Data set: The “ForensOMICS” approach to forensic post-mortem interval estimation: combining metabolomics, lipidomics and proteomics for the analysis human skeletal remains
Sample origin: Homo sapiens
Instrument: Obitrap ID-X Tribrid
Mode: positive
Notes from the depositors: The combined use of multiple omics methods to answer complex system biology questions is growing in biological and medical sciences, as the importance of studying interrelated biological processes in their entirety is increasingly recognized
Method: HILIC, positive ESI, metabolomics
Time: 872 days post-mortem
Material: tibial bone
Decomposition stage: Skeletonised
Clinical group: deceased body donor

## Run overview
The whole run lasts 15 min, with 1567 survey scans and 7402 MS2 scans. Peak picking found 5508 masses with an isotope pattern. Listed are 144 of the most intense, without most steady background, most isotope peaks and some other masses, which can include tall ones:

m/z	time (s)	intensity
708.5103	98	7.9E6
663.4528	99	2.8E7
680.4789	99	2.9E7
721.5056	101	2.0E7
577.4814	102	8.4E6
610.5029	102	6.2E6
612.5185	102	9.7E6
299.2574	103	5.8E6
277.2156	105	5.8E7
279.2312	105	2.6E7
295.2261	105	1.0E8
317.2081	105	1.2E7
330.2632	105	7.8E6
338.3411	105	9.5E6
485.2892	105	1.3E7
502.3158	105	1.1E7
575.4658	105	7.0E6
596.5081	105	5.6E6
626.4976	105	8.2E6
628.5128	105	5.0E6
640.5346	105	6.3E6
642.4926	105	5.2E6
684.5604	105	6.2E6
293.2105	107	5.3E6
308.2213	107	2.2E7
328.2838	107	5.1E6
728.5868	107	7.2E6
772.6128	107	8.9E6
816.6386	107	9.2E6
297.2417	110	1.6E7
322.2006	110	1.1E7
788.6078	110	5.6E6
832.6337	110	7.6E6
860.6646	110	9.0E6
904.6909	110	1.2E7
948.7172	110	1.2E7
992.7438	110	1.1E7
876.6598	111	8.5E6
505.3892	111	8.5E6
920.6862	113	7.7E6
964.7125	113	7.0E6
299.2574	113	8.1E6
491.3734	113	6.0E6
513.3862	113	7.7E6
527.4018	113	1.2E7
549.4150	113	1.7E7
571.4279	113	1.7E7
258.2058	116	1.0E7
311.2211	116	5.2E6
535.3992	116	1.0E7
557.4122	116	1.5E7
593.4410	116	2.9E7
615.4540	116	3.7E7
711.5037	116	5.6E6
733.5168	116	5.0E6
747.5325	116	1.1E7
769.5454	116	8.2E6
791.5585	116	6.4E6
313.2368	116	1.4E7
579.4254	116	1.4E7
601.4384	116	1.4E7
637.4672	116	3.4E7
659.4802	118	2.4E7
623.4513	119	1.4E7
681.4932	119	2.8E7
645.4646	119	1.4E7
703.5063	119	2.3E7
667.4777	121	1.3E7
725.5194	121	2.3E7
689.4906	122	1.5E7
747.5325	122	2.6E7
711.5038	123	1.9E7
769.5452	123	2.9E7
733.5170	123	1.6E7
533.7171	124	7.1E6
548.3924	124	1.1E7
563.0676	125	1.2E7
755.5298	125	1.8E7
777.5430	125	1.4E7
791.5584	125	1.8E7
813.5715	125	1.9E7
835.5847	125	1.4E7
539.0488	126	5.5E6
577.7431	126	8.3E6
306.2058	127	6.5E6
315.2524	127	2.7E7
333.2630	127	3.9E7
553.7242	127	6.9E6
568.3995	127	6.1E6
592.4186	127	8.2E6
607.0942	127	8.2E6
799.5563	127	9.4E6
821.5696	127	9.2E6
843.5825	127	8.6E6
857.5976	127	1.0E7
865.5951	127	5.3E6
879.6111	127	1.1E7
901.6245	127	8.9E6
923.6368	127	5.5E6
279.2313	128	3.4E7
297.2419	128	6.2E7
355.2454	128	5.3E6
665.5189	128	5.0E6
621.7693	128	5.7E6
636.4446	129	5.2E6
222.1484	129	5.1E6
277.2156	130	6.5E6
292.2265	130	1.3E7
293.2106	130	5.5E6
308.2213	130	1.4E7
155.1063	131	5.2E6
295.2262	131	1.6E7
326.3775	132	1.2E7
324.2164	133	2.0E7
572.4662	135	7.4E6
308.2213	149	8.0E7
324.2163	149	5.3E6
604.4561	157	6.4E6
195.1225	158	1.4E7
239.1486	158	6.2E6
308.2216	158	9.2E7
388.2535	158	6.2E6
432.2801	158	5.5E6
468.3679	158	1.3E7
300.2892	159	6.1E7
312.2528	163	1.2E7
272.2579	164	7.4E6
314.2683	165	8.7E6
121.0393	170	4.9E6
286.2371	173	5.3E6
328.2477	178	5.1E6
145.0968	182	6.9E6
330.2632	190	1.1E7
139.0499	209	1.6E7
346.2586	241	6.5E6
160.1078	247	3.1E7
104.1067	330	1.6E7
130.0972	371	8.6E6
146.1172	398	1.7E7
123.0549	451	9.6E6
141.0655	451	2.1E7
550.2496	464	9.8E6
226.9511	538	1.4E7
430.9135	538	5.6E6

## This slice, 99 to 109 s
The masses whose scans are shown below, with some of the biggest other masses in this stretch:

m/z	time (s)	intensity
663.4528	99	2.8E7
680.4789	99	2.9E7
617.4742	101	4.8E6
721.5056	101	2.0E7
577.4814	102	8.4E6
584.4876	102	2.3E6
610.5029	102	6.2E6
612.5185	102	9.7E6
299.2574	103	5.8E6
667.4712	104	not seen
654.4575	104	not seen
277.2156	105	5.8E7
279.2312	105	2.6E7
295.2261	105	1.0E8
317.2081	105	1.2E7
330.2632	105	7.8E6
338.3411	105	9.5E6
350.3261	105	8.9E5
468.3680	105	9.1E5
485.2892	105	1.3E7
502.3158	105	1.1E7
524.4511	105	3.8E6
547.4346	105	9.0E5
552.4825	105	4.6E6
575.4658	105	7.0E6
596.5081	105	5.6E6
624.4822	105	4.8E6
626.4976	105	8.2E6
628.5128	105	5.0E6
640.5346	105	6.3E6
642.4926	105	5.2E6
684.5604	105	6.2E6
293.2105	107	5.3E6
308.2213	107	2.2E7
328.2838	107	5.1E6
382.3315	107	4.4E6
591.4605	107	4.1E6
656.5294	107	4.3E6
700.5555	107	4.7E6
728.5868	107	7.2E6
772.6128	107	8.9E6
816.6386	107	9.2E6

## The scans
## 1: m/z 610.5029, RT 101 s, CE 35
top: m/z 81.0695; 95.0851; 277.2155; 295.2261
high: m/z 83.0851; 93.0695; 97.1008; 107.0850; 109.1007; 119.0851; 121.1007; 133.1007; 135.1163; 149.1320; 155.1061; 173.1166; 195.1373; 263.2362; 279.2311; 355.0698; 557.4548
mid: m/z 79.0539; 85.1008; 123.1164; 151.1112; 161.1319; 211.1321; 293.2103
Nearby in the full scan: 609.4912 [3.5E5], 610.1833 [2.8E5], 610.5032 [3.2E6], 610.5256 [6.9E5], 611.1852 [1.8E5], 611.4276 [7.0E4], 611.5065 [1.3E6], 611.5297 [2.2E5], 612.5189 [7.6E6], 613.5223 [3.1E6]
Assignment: Likely formula C36H64O6 ([M+NH4]+, ion C36H68NO6+).

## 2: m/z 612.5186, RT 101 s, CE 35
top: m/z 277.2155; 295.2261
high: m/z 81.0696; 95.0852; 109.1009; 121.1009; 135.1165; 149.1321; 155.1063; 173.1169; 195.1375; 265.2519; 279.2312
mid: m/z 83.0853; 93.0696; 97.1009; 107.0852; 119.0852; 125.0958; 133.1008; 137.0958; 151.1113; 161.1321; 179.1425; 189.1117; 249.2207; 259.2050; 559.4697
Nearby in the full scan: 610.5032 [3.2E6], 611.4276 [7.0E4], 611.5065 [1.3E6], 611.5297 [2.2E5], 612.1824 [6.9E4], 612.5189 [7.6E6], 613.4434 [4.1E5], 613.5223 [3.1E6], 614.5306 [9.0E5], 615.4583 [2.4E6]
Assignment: Likely formula C36H66O6 ([M+NH4]+, ion C36H70NO6+).

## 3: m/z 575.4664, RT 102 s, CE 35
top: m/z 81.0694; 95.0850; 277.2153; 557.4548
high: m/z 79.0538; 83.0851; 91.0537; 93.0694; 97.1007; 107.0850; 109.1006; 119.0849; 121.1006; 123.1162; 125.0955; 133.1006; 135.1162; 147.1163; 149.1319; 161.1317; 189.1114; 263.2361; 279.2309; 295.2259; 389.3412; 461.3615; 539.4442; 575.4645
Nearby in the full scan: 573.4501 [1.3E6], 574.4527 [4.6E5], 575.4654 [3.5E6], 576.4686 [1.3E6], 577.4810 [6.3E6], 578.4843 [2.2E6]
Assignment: Tentative composition C36H63O5+.

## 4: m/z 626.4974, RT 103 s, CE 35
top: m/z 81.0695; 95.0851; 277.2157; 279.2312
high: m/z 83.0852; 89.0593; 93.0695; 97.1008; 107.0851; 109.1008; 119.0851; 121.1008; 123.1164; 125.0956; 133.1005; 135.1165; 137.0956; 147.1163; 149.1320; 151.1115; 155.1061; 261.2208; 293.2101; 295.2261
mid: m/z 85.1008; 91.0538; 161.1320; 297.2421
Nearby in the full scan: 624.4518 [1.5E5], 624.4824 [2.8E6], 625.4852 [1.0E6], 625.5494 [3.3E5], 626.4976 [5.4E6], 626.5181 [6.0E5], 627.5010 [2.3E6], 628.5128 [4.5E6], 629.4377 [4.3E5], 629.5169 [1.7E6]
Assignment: Composition C36H68NO7+; not identified further.

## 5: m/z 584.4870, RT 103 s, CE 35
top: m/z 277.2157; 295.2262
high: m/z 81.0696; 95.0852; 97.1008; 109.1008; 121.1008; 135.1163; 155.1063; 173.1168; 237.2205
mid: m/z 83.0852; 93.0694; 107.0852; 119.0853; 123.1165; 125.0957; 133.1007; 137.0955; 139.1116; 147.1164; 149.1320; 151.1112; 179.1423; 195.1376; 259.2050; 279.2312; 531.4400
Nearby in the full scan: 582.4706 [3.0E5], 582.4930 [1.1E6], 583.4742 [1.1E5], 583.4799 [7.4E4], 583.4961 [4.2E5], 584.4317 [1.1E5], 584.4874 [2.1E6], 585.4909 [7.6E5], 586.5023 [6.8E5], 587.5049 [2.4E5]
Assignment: Tentative composition C34H66NO6+.

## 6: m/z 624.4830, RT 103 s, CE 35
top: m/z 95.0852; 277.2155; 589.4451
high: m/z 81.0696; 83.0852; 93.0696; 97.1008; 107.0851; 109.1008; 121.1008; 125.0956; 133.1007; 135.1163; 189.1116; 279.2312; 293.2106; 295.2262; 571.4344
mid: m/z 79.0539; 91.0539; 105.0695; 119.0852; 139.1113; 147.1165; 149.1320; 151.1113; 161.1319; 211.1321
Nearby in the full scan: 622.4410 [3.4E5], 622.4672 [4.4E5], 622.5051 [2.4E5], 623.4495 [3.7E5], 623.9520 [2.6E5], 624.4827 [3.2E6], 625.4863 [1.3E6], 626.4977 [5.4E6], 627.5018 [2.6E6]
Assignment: Likely formula C36H62O7 ([M+NH4]+, ion C36H66NO7+).

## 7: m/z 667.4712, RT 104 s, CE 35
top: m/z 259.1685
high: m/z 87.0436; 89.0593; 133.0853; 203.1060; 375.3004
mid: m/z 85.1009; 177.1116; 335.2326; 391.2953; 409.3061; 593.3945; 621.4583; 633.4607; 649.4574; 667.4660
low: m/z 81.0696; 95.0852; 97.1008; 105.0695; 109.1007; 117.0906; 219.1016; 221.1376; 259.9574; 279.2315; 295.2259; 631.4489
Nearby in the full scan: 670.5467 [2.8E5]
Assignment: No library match. Formula: undetermined.

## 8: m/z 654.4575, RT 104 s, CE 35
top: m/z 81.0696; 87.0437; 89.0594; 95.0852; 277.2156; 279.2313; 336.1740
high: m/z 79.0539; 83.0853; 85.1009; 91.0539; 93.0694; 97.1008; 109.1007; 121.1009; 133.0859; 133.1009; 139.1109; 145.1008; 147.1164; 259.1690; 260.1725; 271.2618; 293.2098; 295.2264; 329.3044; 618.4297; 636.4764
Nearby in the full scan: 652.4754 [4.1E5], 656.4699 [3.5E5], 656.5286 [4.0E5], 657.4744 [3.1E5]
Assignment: Tentative composition C36H64NO9+. A better scan would help confirm this.

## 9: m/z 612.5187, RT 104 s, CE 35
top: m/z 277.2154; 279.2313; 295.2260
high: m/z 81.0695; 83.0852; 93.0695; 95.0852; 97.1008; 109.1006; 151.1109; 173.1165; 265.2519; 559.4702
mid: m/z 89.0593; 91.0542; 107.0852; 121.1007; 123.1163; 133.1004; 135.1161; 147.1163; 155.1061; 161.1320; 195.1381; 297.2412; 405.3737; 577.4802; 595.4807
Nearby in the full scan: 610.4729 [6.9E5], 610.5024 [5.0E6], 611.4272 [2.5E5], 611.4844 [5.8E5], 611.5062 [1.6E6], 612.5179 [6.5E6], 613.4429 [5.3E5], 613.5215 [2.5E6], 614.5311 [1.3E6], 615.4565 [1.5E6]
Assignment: Likely formula C36H66O6 ([M+NH4]+, ion C36H70NO6+).

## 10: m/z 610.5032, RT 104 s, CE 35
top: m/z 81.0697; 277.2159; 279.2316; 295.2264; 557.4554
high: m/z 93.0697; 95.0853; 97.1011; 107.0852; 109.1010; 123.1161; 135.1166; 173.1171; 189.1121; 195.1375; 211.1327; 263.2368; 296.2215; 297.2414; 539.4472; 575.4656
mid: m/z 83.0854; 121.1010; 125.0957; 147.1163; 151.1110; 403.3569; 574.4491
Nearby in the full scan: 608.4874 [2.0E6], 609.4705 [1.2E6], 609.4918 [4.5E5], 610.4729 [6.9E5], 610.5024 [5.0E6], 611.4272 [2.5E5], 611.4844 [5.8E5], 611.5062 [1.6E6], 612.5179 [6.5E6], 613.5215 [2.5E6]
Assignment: Composition C36H68NO6+; not identified further.

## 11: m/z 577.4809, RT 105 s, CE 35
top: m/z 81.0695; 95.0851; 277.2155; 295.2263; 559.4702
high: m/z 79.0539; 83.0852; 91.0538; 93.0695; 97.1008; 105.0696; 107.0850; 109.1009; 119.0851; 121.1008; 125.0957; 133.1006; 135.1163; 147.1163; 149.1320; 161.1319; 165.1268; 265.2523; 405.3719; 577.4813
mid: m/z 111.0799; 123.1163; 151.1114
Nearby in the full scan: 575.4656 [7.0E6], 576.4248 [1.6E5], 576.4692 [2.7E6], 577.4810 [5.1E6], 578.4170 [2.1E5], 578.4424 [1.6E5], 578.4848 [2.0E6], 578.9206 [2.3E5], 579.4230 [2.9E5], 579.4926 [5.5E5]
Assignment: Comes out with scan 2, and the two masses fit one molecule, C36H66O6, as [M+NH4]+ there and [M+H-H2O]+ here. So this ion is probably C36H65O5+.

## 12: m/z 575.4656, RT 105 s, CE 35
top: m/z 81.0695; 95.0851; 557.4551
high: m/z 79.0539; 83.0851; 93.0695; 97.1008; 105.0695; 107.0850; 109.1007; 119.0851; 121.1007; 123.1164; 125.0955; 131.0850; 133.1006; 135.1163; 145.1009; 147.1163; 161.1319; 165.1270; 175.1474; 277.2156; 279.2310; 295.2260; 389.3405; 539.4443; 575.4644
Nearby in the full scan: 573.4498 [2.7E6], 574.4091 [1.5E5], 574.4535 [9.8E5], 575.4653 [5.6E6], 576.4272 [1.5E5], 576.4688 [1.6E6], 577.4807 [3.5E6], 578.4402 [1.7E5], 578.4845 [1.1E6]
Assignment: Tentative composition C36H63O5+.

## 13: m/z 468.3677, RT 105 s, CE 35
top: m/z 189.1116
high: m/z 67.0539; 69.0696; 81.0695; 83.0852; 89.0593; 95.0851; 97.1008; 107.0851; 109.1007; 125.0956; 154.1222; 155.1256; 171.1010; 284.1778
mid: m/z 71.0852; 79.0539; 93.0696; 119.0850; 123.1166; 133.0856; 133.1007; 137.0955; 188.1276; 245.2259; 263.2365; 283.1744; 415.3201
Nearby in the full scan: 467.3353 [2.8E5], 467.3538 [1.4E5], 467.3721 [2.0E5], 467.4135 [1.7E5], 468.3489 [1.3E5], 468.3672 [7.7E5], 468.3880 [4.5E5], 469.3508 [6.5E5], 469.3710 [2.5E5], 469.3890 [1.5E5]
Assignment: Tentative composition C27H50NO5+.

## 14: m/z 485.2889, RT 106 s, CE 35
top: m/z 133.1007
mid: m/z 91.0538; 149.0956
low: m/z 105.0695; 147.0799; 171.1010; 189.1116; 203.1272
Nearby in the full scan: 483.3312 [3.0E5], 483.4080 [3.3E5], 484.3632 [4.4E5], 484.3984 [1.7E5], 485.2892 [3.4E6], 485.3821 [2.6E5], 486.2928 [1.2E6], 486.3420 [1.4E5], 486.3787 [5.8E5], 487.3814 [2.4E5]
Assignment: Level 3: C29H40O6 | [M+H]+ | CCCc1ccc(C2OC(C(O)CO)C3OC(c4ccc(CCC)cc4)OC(CCC)C3O2)cc1 or isomer

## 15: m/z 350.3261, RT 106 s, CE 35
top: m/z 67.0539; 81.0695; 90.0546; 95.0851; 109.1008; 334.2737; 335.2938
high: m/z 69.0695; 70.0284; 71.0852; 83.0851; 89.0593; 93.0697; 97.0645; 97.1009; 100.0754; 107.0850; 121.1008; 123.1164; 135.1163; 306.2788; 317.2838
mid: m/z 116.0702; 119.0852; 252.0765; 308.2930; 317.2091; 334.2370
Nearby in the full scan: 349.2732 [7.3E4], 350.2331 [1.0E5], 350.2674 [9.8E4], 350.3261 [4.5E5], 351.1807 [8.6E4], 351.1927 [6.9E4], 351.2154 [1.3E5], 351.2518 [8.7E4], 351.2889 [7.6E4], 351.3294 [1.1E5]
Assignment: Composition C19H44NO4+; not identified further. Likely class: Organooxygen compounds. This ion alone may not settle the call.

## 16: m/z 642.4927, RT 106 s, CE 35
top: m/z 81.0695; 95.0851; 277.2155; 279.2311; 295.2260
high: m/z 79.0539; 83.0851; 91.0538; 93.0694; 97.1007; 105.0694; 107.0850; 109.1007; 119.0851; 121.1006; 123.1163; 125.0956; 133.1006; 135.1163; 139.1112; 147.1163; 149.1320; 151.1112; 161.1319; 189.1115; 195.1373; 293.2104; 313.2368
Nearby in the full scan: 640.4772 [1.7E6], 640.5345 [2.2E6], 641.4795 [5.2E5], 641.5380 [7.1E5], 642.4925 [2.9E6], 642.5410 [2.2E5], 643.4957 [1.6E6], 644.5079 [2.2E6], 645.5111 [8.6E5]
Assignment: Tentative composition C36H68NO8+.

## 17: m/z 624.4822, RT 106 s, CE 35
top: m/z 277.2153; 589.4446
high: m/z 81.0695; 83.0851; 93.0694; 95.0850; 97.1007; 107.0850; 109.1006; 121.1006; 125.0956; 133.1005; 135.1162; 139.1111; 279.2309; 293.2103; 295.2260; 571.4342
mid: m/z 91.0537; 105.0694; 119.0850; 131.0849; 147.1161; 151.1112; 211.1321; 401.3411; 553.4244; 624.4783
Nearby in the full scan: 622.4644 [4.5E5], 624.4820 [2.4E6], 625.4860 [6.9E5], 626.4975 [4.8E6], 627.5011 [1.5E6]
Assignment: Tentative composition C36H66NO7+. This ion alone may not settle the call.

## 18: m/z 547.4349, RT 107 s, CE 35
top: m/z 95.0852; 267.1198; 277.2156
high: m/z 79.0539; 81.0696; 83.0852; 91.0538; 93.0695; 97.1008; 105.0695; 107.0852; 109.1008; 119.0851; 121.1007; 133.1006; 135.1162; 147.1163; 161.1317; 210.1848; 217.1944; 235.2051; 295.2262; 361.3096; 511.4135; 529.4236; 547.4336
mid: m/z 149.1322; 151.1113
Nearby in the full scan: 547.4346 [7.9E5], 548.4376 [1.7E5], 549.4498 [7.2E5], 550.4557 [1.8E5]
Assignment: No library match. Formula: undetermined. Losses from the precursor: H2O to 529.4236, 2 H2O to 511.4135.

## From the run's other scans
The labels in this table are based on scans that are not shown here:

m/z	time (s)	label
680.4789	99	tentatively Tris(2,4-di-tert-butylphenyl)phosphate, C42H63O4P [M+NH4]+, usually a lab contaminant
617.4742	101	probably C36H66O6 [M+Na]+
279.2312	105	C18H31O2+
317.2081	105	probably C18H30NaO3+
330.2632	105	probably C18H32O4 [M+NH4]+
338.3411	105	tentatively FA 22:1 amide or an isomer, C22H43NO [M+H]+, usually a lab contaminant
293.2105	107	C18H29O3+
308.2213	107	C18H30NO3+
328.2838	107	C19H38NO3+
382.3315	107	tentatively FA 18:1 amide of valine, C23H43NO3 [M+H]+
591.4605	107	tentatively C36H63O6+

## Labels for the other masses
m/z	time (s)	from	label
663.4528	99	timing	probably [M+H]+ of the molecule that gives 680.4789 (tentatively Tris(2,4-di-tert-butylphenyl)phosphate), usually a lab contaminant
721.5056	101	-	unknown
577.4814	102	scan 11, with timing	probably [M+H-H2O]+ of the molecule that gives 612.5185 (C36H66O6)
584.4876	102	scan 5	tentatively C34H66NO6+
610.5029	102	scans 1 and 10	probably C36H64O6 [M+NH4]+
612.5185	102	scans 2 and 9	probably C36H66O6 [M+NH4]+
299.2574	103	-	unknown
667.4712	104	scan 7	unknown
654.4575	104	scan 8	tentatively C36H64NO9+ (not in the survey scan, so doubtful)
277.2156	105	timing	probably [M+H-2H2O]+ of the molecule that gives 330.2632 (C18H32O4)
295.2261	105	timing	probably [M+H-H2O]+ of the molecule that gives 330.2632 (C18H32O4)
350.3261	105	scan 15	probably C19H44NO4+, in a PEG-type series, so probably a contaminant
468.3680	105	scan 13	tentatively C27H50NO5+
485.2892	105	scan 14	tentatively CCCc1ccc(C2OC(C(O)CO)C3OC(c4ccc(CCC)cc4)OC(CCC)C3O2)cc1 or an isomer, C29H40O6 [M+H]+
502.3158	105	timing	probably [M+NH4]+ of the molecule that gives 485.2892 (C29H40O6)
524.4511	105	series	likely a PEG-type polymer or detergent, in a series with steps of C2H4O
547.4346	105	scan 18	unknown
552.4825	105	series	likely a PEG-type polymer or detergent, in a series with steps of C2H4O
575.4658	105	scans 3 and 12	tentatively C36H63O5+
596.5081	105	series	likely a PEG-type polymer or detergent, in a series with steps of C2H4O
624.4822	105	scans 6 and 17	probably C36H62O7 [M+NH4]+
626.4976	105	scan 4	C36H68NO7+
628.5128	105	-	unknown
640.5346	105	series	likely a PEG-type polymer or detergent, in a series with steps of C2H4O
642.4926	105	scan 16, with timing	probably [2M+NH4]+ of the molecule that gives 330.2632 (C18H32O4)
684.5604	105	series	likely a PEG-type polymer or detergent, in a series with steps of C2H4O
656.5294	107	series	likely a PEG-type polymer or detergent, in a series with steps of C2H4O
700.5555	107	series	likely a PEG-type polymer or detergent, in a series with steps of C2H4O
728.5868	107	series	likely a PEG-type polymer or detergent, in a series with steps of C2H4O
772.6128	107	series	likely a PEG-type polymer or detergent, in a series with steps of C2H4O
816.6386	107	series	likely a PEG-type polymer or detergent, in a series with steps of C2H4O

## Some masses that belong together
- At 99 s, 2 masses probably come from one molecule, tentatively Tris(2,4-di-tert-butylphenyl)phosphate (C42H63O4P), usually a lab contaminant: 680.4789 [M+NH4]+ and 663.4528 [M+H]+.
- At 102 s, 2 masses probably come from one molecule, C36H66O6: 612.5185 [M+NH4]+ and 577.4814 [M+H-H2O]+.
- At 105 s, 2 masses probably come from one molecule, tentatively CCCc1ccc(C2OC(C(O)CO)C3OC(c4ccc(CCC)cc4)OC(CCC)C3O2)cc1 or an isomer (C29H40O6): 485.2892 [M+H]+ and 502.3158 [M+NH4]+.
- At 105 s, 4 masses probably come from one molecule, C18H32O4: 330.2632 [M+NH4]+, 295.2261 [M+H-H2O]+, 277.2156 [M+H-2H2O]+ and 642.4926 [2M+NH4]+.